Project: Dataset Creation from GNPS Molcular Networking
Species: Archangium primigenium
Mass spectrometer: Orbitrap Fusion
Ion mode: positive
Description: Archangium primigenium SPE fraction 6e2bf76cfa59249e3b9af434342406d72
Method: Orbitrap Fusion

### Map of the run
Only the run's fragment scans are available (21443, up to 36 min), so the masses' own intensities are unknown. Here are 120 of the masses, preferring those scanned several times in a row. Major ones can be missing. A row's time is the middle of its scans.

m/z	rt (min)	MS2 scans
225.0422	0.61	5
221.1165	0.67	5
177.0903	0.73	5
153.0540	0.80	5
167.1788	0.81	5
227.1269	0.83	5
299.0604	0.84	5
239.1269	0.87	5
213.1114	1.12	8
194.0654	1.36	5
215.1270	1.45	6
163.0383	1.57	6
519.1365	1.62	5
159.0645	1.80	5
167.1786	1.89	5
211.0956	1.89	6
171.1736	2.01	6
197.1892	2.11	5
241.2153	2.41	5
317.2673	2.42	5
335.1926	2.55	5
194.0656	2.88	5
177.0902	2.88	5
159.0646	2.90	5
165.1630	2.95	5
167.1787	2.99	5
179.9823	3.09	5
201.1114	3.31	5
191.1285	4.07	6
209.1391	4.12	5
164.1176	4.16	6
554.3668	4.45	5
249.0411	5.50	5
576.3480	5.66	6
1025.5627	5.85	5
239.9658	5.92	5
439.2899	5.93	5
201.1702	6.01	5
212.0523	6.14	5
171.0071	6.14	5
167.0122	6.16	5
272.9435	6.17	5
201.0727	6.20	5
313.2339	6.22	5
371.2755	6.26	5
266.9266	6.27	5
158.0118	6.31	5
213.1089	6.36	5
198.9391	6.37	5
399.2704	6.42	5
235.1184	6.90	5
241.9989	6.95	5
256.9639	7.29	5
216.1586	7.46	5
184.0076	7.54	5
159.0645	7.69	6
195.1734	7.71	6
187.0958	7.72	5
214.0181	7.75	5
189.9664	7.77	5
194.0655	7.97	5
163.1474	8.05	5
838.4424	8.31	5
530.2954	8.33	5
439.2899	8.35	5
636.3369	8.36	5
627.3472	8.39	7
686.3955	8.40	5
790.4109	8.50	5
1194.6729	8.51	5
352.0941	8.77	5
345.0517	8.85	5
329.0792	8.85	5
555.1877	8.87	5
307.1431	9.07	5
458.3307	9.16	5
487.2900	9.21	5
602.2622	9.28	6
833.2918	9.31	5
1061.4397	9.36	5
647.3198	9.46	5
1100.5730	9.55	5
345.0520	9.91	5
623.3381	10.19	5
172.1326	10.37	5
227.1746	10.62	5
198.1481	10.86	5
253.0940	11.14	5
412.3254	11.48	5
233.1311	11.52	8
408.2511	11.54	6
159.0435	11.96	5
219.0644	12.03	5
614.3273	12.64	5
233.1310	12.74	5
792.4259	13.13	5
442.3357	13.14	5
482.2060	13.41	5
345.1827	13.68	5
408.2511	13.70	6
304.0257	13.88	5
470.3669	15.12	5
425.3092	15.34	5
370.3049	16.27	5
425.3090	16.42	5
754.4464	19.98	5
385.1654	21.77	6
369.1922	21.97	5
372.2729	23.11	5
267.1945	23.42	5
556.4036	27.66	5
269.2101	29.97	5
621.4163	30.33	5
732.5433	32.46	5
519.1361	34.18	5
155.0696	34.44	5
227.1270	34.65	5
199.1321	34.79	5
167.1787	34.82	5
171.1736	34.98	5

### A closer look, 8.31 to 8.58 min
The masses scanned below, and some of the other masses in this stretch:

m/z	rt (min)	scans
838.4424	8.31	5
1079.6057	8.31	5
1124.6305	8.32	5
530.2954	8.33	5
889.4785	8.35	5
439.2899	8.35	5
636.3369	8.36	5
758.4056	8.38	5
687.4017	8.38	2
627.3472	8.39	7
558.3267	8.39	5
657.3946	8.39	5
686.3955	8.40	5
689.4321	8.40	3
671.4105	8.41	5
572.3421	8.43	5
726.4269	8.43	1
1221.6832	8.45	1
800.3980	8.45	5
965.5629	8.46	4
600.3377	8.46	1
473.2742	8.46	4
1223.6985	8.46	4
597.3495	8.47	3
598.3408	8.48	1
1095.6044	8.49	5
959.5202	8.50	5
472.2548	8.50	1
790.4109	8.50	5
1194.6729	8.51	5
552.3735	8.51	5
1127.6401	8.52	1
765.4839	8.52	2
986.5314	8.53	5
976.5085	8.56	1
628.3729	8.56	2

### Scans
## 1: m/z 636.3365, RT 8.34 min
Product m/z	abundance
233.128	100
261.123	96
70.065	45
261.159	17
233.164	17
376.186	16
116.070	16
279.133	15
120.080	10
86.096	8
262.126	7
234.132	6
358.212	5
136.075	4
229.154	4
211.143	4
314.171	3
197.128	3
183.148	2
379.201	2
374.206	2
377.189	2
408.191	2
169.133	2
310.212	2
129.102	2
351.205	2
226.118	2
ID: C34H46N5O7+; most likely C34H45N5O7 as [M+H]+. No structure assigned. Estimated probability 0.99.
Peak formulas, by exact mass:
70.065 C4H8N+
86.096 C5H12N+
116.070 C5H10NO2+
120.080 C8H10N+
136.075 C8H10NO+
229.154 C11H21N2O3+
233.128 C13H17N2O2+
233.164 C14H21N2O+
261.123 C14H17N2O3+
261.159 C15H21N2O2+
279.133 C14H19N2O4+
358.212 C20H28N3O3+
376.186 C19H26N3O5+
Possible structures for C34H45N5O7 [M+H]+ (probability):
CCC(C)C(NC(=O)C(N)Cc1ccccc1)C(=O)N1CCCC1C(=O)NC(Cc1ccc(O)cc1)C(=O)N1CCCC1C(=O)O (in silico) 7%
CC(C)CC(NC(=O)C(N)Cc1ccccc1)C(=O)N1CCCC1C(=O)NC(Cc1ccc(O)cc1)C(=O)N1CCCC1C(=O)O (in silico) 3%
none of these 90%

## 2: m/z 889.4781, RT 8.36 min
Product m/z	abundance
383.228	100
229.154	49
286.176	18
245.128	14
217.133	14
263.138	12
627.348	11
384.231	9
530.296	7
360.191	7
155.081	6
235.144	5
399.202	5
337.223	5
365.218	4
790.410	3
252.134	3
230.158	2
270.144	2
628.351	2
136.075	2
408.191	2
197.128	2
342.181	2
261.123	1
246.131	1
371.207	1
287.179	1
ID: [M+H]+ of C46H64N8O10; a weak lead is CCC(C)C(NC(=O)C1CCCN1C(=O)CNC(=O)C1CCCN1C(=O)C(Cc1ccccc1)NC(=O)C1CCCN1C(=O)C(Cc1ccc(O)cc1)NC(=O)C(N)C(C)C)C(=O)O or something close to it. Estimated probability 0.51.
Peak formulas, by exact mass:
155.081 C7H11N2O2+
217.133 C13H17N2O+
229.154 C11H21N2O3+
235.144 C13H19N2O2+
245.128 C14H17N2O2+
263.138 C14H19N2O3+
337.223 C17H29N4O3+
530.296 C27H40N5O6+
627.348 C32H47N6O7+
Possible structures for C46H64N8O10 [M+H]+ (probability):
CCC(C)C(NC(=O)C1CCCN1C(=O)CNC(=O)C1CCCN1C(=O)C(Cc1ccccc1)NC(=O)C1CCCN1C(=O)C(Cc1ccc(O)cc1)NC(=O)C(N)C(C)C)C(=O)O 30%
none of these 70%

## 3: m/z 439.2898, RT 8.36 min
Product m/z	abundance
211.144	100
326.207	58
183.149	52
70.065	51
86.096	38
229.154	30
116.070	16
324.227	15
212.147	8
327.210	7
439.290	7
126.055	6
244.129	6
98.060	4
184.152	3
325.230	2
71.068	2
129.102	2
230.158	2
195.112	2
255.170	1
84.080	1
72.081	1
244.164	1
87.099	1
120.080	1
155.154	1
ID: C22H39N4O5+; most likely C22H38N4O5 as [M+H]+. No structure assigned. Estimated probability 0.97.
Peak formulas, by exact mass:
70.065 C4H8N+
86.096 C5H12N+
116.070 C5H10NO2+
126.055 C6H8NO2+
183.149 C10H19N2O+
211.144 C11H19N2O2+
229.154 C11H21N2O3+
244.129 C10H18N3O4+
324.227 C17H30N3O3+
326.207 C16H28N3O4+
439.290 precursor
Possible structures for C22H38N4O5 [M+H]+ (probability):
CC(C)CC(N)C(=O)N1CCCC1C(=O)N1CCCC1C(=O)NC(CC(C)C)C(=O)O 4%
CCC(C)C(NC(=O)C1CCCN1C(=O)C1CCCN1C(=O)C(N)CC(C)C)C(=O)O (in silico) 4%
CCC(C)C(N)C(=O)N1CCCC1C(=O)N1CCCC1C(=O)NC(C(=O)O)C(C)CC (in silico) 3%
CCC(C)C(N)C(=O)N1CCCC1C(=O)N1CCCC1C(=O)NC(CC(C)C)C(=O)O (in silico) 3%
none of these 86%

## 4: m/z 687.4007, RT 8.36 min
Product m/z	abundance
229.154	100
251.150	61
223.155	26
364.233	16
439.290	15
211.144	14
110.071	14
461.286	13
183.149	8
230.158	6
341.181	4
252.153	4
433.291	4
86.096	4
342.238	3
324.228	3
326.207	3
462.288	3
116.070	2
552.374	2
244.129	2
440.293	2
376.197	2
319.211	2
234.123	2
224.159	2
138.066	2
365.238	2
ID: [M+H]+ of C33H51N9O7; a weak lead is CCC(C)C(NC(=O)C1CCCN1C(=O)C(Cc1ccccc1)NC(=O)C1CCCN1C(=O)CNC(=O)C(N)CCCNC(=N)N)C(=O)O or something close to it. The selected precursor is its M+1 isotope peak. Estimated probability 0.50.

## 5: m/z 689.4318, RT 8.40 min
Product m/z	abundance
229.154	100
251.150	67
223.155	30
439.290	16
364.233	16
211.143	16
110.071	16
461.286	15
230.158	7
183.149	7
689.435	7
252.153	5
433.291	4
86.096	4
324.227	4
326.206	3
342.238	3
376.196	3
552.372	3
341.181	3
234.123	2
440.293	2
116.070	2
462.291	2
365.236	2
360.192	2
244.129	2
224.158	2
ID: [M+H]+ of C34H56N8O7; a weak lead is CC(C)CC(NC(=O)C1CCCN1C(=O)C(CC(C)C)NC(=O)C1CCCN1C(=O)C(CC(C)C)NC(=O)C(N)Cc1cnc[nH]1)C(=O)O or something close to it. Estimated probability 0.51.
Peak formulas, by exact mass:
110.071 C5H8N3+
183.149 C10H19N2O+
211.143 C11H19N2O2+
223.155 C11H19N4O+
229.154 C11H21N2O3+
251.150 C12H19N4O2+
364.233 C18H30N5O3+
433.291 C22H37N6O3+
461.286 C23H37N6O4+
689.435 precursor
Possible structures for C34H56N8O7 [M+H]+ (probability):
CC(C)CC(NC(=O)C1CCCN1C(=O)C(CC(C)C)NC(=O)C1CCCN1C(=O)C(CC(C)C)NC(=O)C(N)Cc1cnc[nH]1)C(=O)O 31%
CC(C)CC(N)C(=O)NC(Cc1cnc[nH]1)C(=O)NC(CC(C)C)C(=O)N1CCCC1C(=O)NC(CC(C)C)C(=O)N1CCCC1C(=O)O 4%
none of these 65%

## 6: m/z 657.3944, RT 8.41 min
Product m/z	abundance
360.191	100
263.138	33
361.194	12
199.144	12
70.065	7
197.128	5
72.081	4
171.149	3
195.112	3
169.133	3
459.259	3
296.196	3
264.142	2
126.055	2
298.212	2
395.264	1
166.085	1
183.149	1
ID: [M+H]+ of C34H52N6O7; probably CC(C)C(N)C(=O)NC(C(=O)NC(C(=O)N1CCCC1C(=O)N1CCCC1C(=O)NC(Cc1ccccc1)C(=O)O)C(C)C)C(C)C or a near isomer. Estimated probability 0.72.
Peak formulas, by exact mass:
70.065 C4H8N+
197.128 C10H17N2O2+
199.144 C10H19N2O2+
263.138 C14H19N2O3+
360.191 C19H26N3O4+

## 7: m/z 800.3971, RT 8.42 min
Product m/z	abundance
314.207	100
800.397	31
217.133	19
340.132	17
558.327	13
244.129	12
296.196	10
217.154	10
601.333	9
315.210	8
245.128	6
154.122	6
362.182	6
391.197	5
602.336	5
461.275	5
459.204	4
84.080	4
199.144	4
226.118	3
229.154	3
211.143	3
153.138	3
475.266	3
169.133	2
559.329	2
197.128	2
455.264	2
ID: Tentative composition C39H58N7O9S+. Estimated probability 0.66.
Peak formulas, by exact mass:
154.122 C9H16NO+
217.133 C13H17N2O+
217.154 C10H21N2O3+
245.128 C14H17N2O2+
296.196 C15H26N3O3+
362.182 C17H24N5O4+
391.197 C19H27N4O5+
602.336 C31H48N5O5S+
800.397 precursor

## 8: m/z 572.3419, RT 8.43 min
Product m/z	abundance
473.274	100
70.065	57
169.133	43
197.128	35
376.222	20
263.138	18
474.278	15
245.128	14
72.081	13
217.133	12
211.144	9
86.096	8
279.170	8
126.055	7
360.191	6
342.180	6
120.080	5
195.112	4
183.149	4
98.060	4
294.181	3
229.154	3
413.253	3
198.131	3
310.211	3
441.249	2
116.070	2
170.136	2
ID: [M+H]+ of C30H45N5O6; a weak lead is CC(C)CC(NC(=O)C(Cc1ccccc1)NC(=O)C1CCCN1C(=O)C1CCCN1C(=O)C(N)C(C)C)C(=O)O or something close to it. Estimated probability 0.60. Likely class: Polypeptides.
Peak formulas, by exact mass:
70.065 C4H8N+
72.081 C4H10N+
86.096 C5H12N+
120.080 C8H10N+
126.055 C6H8NO2+
169.133 C9H17N2O+
197.128 C10H17N2O2+
211.144 C11H19N2O2+
217.133 C13H17N2O+
245.128 C14H17N2O2+
263.138 C14H19N2O3+
279.170 C15H23N2O3+
342.180 C19H24N3O3+
360.191 C19H26N3O4+
376.222 C20H30N3O4+
473.274 C25H37N4O5+ (C5H9NO lost)

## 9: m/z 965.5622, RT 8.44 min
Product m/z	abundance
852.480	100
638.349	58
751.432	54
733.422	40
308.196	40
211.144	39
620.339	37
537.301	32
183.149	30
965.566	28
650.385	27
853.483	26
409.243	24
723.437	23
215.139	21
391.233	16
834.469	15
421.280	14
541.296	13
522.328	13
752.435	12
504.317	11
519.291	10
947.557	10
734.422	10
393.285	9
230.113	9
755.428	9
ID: C45H77N10O13+; most likely C45H76N10O13 as [M+H]+. No structure assigned. Estimated probability 0.86.
Peak formulas, by exact mass:
183.149 C10H19N2O+
211.144 C11H19N2O2+
215.139 C10H19N2O3+
230.113 C9H16N3O4+
308.196 C16H26N3O3+
393.285 C21H37N4O3+
638.349 C29H48N7O9+
751.432 C35H59N8O10+
852.480 C39H66N9O12+
965.566 precursor
Possible structures for C45H76N10O13 [M+H]+ (probability):
CCC(C)C(N)C(=O)N1CCCC1C(=O)N1CCCC1C(=O)NC(CC(C)C)C(=O)NC(C(=O)NC(CCC(N)=O)C(=O)NC(C(=O)N1CCCC1C(=O)NC(C(=O)O)C(C)C)C(C)O)C(C)O 32%
none of these 68%

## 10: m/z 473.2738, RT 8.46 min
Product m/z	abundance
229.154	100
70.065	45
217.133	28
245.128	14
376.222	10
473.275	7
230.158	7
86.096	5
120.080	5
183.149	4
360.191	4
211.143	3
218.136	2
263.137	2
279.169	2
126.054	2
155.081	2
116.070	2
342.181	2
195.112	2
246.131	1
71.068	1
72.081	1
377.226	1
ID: C25H37N4O5+; most likely C25H36N4O5 as [M+H]+. No structure assigned. Estimated probability 0.93.
Peak formulas, by exact mass:
70.065 C4H8N+
86.096 C5H12N+
120.080 C8H10N+
183.149 C10H19N2O+
217.133 C13H17N2O+
229.154 C11H21N2O3+
245.128 C14H17N2O2+
376.222 C20H30N3O4+ (C5H7NO lost)
473.275 precursor
Possible structures for C25H36N4O5 [M+H]+ (probability):
CCC(C)C(NC(=O)C1CCCN1C(=O)C(Cc1ccccc1)NC(=O)C1CCCN1)C(=O)O (in silico) 16%
CC(C)CC(NC(=O)C1CCCN1C(=O)C(Cc1ccccc1)NC(=O)C1CCCN1)C(=O)O (in silico) 5%
none of these 79%

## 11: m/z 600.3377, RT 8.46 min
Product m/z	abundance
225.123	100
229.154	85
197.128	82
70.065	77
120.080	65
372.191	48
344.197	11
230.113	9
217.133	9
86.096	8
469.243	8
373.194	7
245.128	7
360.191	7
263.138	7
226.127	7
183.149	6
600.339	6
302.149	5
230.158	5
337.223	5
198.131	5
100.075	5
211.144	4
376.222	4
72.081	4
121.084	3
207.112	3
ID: C31H46N5O7+; most likely C31H45N5O7 as [M+H]+. No structure assigned. Estimated probability 0.99.
Peak formulas, by exact mass:
70.065 C4H8N+
86.096 C5H12N+
100.075 C5H10NO+
120.080 C8H10N+
183.149 C10H19N2O+
197.128 C10H17N2O2+
211.144 C11H19N2O2+
217.133 C13H17N2O+
225.123 C11H17N2O3+
229.154 C11H21N2O3+
230.113 C9H16N3O4+
245.128 C14H17N2O2+
263.138 C14H19N2O3+
302.149 C16H20N3O3+
337.223 C17H29N4O3+
360.191 C19H26N3O4+
372.191 C20H26N3O4+
376.222 C20H30N3O4+
469.243 C25H33N4O5+
600.339 precursor

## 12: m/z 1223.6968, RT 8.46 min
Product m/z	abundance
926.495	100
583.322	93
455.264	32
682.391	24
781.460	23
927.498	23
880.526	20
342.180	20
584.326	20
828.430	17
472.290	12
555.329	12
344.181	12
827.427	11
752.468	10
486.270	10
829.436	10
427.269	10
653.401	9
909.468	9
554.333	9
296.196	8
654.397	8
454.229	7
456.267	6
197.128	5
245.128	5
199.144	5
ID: Tentative composition C60H95N12O15+. Estimated probability 0.59.
Peak formulas, by exact mass:
197.128 C10H17N2O2+
199.144 C10H19N2O2+
245.128 C14H17N2O2+
296.196 C15H26N3O3+
342.180 C19H24N3O3+
427.269 C24H35N4O3+

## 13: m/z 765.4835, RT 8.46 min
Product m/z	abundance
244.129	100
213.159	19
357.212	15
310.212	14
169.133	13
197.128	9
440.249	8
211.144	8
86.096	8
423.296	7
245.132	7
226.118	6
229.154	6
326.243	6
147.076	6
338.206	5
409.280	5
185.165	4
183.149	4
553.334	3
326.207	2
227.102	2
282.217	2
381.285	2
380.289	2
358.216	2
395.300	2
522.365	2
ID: C37H65N8O9+; most likely C37H64N8O9 as [M+H]+. No structure assigned. Estimated probability 0.75.
Peak formulas, by exact mass:
86.096 C5H12N+
147.076 C5H11N2O3+
169.133 C9H17N2O+
185.165 C10H21N2O+
197.128 C10H17N2O2+
211.144 C11H19N2O2+
213.159 C11H21N2O2+
226.118 C10H16N3O3+
229.154 C11H21N2O3+
310.212 C16H28N3O3+
326.243 C17H32N3O3+
440.249 C20H34N5O6+

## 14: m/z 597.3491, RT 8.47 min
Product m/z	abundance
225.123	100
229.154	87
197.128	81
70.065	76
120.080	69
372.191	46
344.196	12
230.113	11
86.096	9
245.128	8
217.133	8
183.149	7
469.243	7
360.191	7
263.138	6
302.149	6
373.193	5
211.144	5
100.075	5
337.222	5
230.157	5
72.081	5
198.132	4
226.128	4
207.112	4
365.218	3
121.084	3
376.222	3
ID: Fragments with one fitting formula: 120.080 C8H10N+, 100.075 C5H10NO+, 86.096 C5H12N+, 70.065 C4H8N+.

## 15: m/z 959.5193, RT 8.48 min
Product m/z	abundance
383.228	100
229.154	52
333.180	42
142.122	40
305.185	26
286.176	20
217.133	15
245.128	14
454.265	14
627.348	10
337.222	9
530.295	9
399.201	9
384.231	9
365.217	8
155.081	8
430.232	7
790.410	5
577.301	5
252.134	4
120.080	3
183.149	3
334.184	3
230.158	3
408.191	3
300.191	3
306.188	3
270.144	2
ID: Fragments with one fitting formula: 155.081 C7H11N2O2+, 142.122 C8H16NO+.

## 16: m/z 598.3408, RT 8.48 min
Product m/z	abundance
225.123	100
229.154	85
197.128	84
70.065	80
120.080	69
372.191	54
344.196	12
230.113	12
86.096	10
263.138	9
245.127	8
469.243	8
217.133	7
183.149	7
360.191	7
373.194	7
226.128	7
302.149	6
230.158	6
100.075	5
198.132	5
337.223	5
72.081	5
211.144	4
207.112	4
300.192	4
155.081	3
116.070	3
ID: Fragments with one fitting formula: 120.080 C8H10N+, 100.075 C5H10NO+, 86.096 C5H12N+, 70.065 C4H8N+.

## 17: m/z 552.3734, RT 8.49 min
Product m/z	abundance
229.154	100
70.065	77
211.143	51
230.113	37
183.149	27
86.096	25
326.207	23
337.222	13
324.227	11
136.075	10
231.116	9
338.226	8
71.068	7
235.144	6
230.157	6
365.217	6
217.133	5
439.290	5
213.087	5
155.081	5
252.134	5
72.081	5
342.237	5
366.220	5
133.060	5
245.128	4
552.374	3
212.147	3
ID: C28H50N5O6+; most likely C28H49N5O6 as [M+H]+. No structure assigned. Estimated probability 0.93.
Peak formulas, by exact mass:
70.065 C4H8N+
72.081 C4H10N+
86.096 C5H12N+
133.060 C4H9N2O3+
136.075 C8H10NO+
155.081 C7H11N2O2+
183.149 C10H19N2O+
211.143 C11H19N2O2+
213.087 C9H13N2O4+
217.133 C13H17N2O+
229.154 C11H21N2O3+
230.113 C9H16N3O4+
235.144 C13H19N2O2+
252.134 C12H18N3O3+
324.227 C17H30N3O3+
326.207 C16H28N3O4+
337.222 C17H29N4O3+
342.237 C17H32N3O4+
365.217 C18H29N4O4+
439.290 C22H39N4O5+
552.374 precursor
Possible structures for C28H49N5O6 [M+H]+ (probability):
CC(C)CC(N)C(=O)N1CCCC1C(=O)NC(CC(C)C)C(=O)N1CCCC1C(=O)NC(CC(C)C)C(=O)O 23%
CCC(C)C(N)C(=O)N1CCCC1C(=O)NC(C(=O)N1CCCC1C(=O)NC(C(=O)O)C(C)CC)C(C)CC (in silico) 8%
none of these 69%

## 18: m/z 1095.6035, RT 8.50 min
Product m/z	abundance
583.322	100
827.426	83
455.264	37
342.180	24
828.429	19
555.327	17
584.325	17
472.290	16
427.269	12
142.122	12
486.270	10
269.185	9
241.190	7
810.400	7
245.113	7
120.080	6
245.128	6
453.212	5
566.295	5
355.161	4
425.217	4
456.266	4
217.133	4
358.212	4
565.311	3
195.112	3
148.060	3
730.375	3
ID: Fragments with one fitting formula: 142.122 C8H16NO+, 120.080 C8H10N+.

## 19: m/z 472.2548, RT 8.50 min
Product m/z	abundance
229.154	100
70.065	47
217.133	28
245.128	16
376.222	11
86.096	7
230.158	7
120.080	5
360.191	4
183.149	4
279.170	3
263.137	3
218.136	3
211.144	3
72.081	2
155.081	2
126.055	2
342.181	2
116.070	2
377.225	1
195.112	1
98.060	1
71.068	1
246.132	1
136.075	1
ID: C24H34N5O5+; most likely C24H33N5O5 as [M+H]+. No structure assigned. Estimated probability 0.77.
Peak formulas, by exact mass:
70.065 C4H8N+
86.096 C5H12N+
120.080 C8H10N+
183.149 C10H19N2O+
217.133 C13H17N2O+
229.154 C11H21N2O3+
245.128 C14H17N2O2+
360.191 C19H26N3O4+
376.222 C20H30N3O4+ (C4H4N2O lost)

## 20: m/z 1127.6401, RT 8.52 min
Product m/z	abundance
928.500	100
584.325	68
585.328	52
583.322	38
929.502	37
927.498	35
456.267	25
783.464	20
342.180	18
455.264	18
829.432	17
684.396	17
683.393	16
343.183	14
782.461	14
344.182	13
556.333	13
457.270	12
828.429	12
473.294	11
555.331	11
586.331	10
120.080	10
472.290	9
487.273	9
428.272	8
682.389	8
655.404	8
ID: C52H88N12NaO14+; most likely C26H44N6O7 as [2M+Na]+. No structure assigned. Another ion of the same compound would help confirm this. Estimated probability 0.74.
Peak formulas, by exact mass:
120.080 C8H10N+
342.180 C19H24N3O3+
927.498 C41H68N12NaO11+

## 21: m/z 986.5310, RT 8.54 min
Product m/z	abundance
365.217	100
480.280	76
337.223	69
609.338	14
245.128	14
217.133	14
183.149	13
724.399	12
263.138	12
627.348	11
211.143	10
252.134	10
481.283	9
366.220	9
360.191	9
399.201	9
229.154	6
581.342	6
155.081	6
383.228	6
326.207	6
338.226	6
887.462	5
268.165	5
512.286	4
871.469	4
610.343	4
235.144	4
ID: [M+H]+ of C51H71N9O11; a weak lead is CCC(C)C(NC(=O)C1CCCN1C(=O)CNC(=O)C1CCCN1C(=O)C(Cc1ccccc1)NC(=O)C1CCCN1C(=O)C(Cc1ccc(O)cc1)NC(=O)C(N)C(C)C)C(=O)N1CCCC1C(=O)O or something close to it. Estimated probability 0.51.
Peak formulas, by exact mass:
155.081 C7H11N2O2+
183.149 C10H19N2O+
211.143 C11H19N2O2+
217.133 C13H17N2O+
229.154 C11H21N2O3+
245.128 C14H17N2O2+
252.134 C12H18N3O3+
263.138 C14H19N2O3+
268.165 C13H22N3O3+
337.223 C17H29N4O3+
360.191 C19H26N3O4+
609.338 C32H45N6O6+
627.348 C32H47N6O7+
724.399 C37H54N7O8+
887.462 C46H63N8O10+ (C5H9NO lost)

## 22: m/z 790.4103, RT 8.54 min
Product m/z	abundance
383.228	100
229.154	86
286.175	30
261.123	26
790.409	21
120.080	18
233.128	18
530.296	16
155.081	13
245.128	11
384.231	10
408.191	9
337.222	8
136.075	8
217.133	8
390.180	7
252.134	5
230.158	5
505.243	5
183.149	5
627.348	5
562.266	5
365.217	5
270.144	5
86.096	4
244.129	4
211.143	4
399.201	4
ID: [M+H]+ of C41H55N7O9; probably CCC(C)C(NC(=O)C1CCCN1C(=O)CNC(=O)C1CCCN1C(=O)C(Cc1ccccc1)NC(=O)C1CCCN1C(=O)C(N)Cc1ccc(O)cc1)C(=O)O or a near isomer. Estimated probability 0.72.
Peak formulas, by exact mass:
86.096 C5H12N+
120.080 C8H10N+
136.075 C8H10NO+
155.081 C7H11N2O2+
183.149 C10H19N2O+
217.133 C13H17N2O+
229.154 C11H21N2O3+
233.128 C13H17N2O2+
245.128 C14H17N2O2+
252.134 C12H18N3O3+
261.123 C14H17N2O3+
286.175 C13H24N3O4+
337.222 C17H29N4O3+
365.217 C18H29N4O4+
383.228 C18H31N4O5+
390.180 C23H24N3O3+
505.243 C28H33N4O5+
530.296 C27H40N5O6+
627.348 C32H47N6O7+
790.409 precursor

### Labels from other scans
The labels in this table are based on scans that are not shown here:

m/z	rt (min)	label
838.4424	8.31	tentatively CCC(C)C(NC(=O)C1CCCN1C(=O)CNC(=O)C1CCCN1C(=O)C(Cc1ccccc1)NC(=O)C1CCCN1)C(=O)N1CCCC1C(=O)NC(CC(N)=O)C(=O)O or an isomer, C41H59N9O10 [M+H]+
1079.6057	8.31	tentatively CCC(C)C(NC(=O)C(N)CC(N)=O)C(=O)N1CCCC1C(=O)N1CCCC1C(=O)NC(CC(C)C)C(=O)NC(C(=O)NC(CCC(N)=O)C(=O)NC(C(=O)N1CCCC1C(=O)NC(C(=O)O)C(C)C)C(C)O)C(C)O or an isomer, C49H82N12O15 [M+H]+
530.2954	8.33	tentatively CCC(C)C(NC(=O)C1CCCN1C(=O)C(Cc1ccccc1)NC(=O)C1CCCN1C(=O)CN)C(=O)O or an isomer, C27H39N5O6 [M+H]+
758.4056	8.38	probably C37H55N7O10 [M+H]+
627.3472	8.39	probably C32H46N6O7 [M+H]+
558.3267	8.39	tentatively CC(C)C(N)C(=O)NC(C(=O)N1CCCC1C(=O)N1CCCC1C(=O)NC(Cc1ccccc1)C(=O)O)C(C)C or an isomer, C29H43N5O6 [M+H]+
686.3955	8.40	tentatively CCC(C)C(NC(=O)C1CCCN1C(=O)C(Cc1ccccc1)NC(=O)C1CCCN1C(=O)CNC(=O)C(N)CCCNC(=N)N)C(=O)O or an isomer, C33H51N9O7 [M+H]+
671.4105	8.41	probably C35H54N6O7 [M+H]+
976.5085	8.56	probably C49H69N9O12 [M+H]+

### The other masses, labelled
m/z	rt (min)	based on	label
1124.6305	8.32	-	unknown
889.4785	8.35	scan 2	tentatively CCC(C)C(NC(=O)C1CCCN1C(=O)CNC(=O)C1CCCN1C(=O)C(Cc1ccccc1)NC(=O)C1CCCN1C(=O)C(Cc1ccc(O)cc1)NC(=O)C(N)C(C)C)C(=O)O or an isomer, C46H64N8O10 [M+H]+
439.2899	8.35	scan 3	probably C22H38N4O5 [M+H]+
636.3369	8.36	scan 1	probably C34H45N5O7 [M+H]+
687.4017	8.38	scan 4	perhaps an isotope peak of C33H52N9O7+
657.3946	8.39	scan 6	likely CC(C)C(N)C(=O)NC(C(=O)NC(C(=O)N1CCCC1C(=O)N1CCCC1C(=O)NC(Cc1ccccc1)C(=O)O)C(C)C)C(C)C or an isomer, C34H52N6O7 [M+H]+
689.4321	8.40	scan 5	tentatively CC(C)CC(NC(=O)C1CCCN1C(=O)C(CC(C)C)NC(=O)C1CCCN1C(=O)C(CC(C)C)NC(=O)C(N)Cc1cnc[nH]1)C(=O)O or an isomer, C34H56N8O7 [M+H]+
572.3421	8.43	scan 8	tentatively CC(C)CC(NC(=O)C(Cc1ccccc1)NC(=O)C1CCCN1C(=O)C1CCCN1C(=O)C(N)C(C)C)C(=O)O or an isomer, C30H45N5O6 [M+H]+
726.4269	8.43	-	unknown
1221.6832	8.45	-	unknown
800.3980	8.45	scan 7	tentatively C39H58N7O9S+
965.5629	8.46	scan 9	probably C45H76N10O13 [M+H]+
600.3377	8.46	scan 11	probably C31H45N5O7 [M+H]+
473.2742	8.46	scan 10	probably C25H36N4O5 [M+H]+
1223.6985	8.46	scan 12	tentatively C60H95N12O15+
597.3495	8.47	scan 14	unknown
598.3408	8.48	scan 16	unknown
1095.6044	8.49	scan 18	unknown
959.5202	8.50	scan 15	unknown
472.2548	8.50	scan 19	probably C24H33N5O5 [M+H]+
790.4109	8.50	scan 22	likely CCC(C)C(NC(=O)C1CCCN1C(=O)CNC(=O)C1CCCN1C(=O)C(Cc1ccccc1)NC(=O)C1CCCN1C(=O)C(N)Cc1ccc(O)cc1)C(=O)O or an isomer, C41H55N7O9 [M+H]+
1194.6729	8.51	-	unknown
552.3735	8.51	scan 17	probably C28H49N5O6 [M+H]+
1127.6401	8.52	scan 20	probably C26H44N6O7 [2M+Na]+
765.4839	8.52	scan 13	probably C37H64N8O9 [M+H]+
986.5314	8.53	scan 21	tentatively CCC(C)C(NC(=O)C1CCCN1C(=O)CNC(=O)C1CCCN1C(=O)C(Cc1ccccc1)NC(=O)C1CCCN1C(=O)C(Cc1ccc(O)cc1)NC(=O)C(N)C(C)C)C(=O)N1CCCC1C(=O)O or an isomer, C51H71N9O11 [M+H]+
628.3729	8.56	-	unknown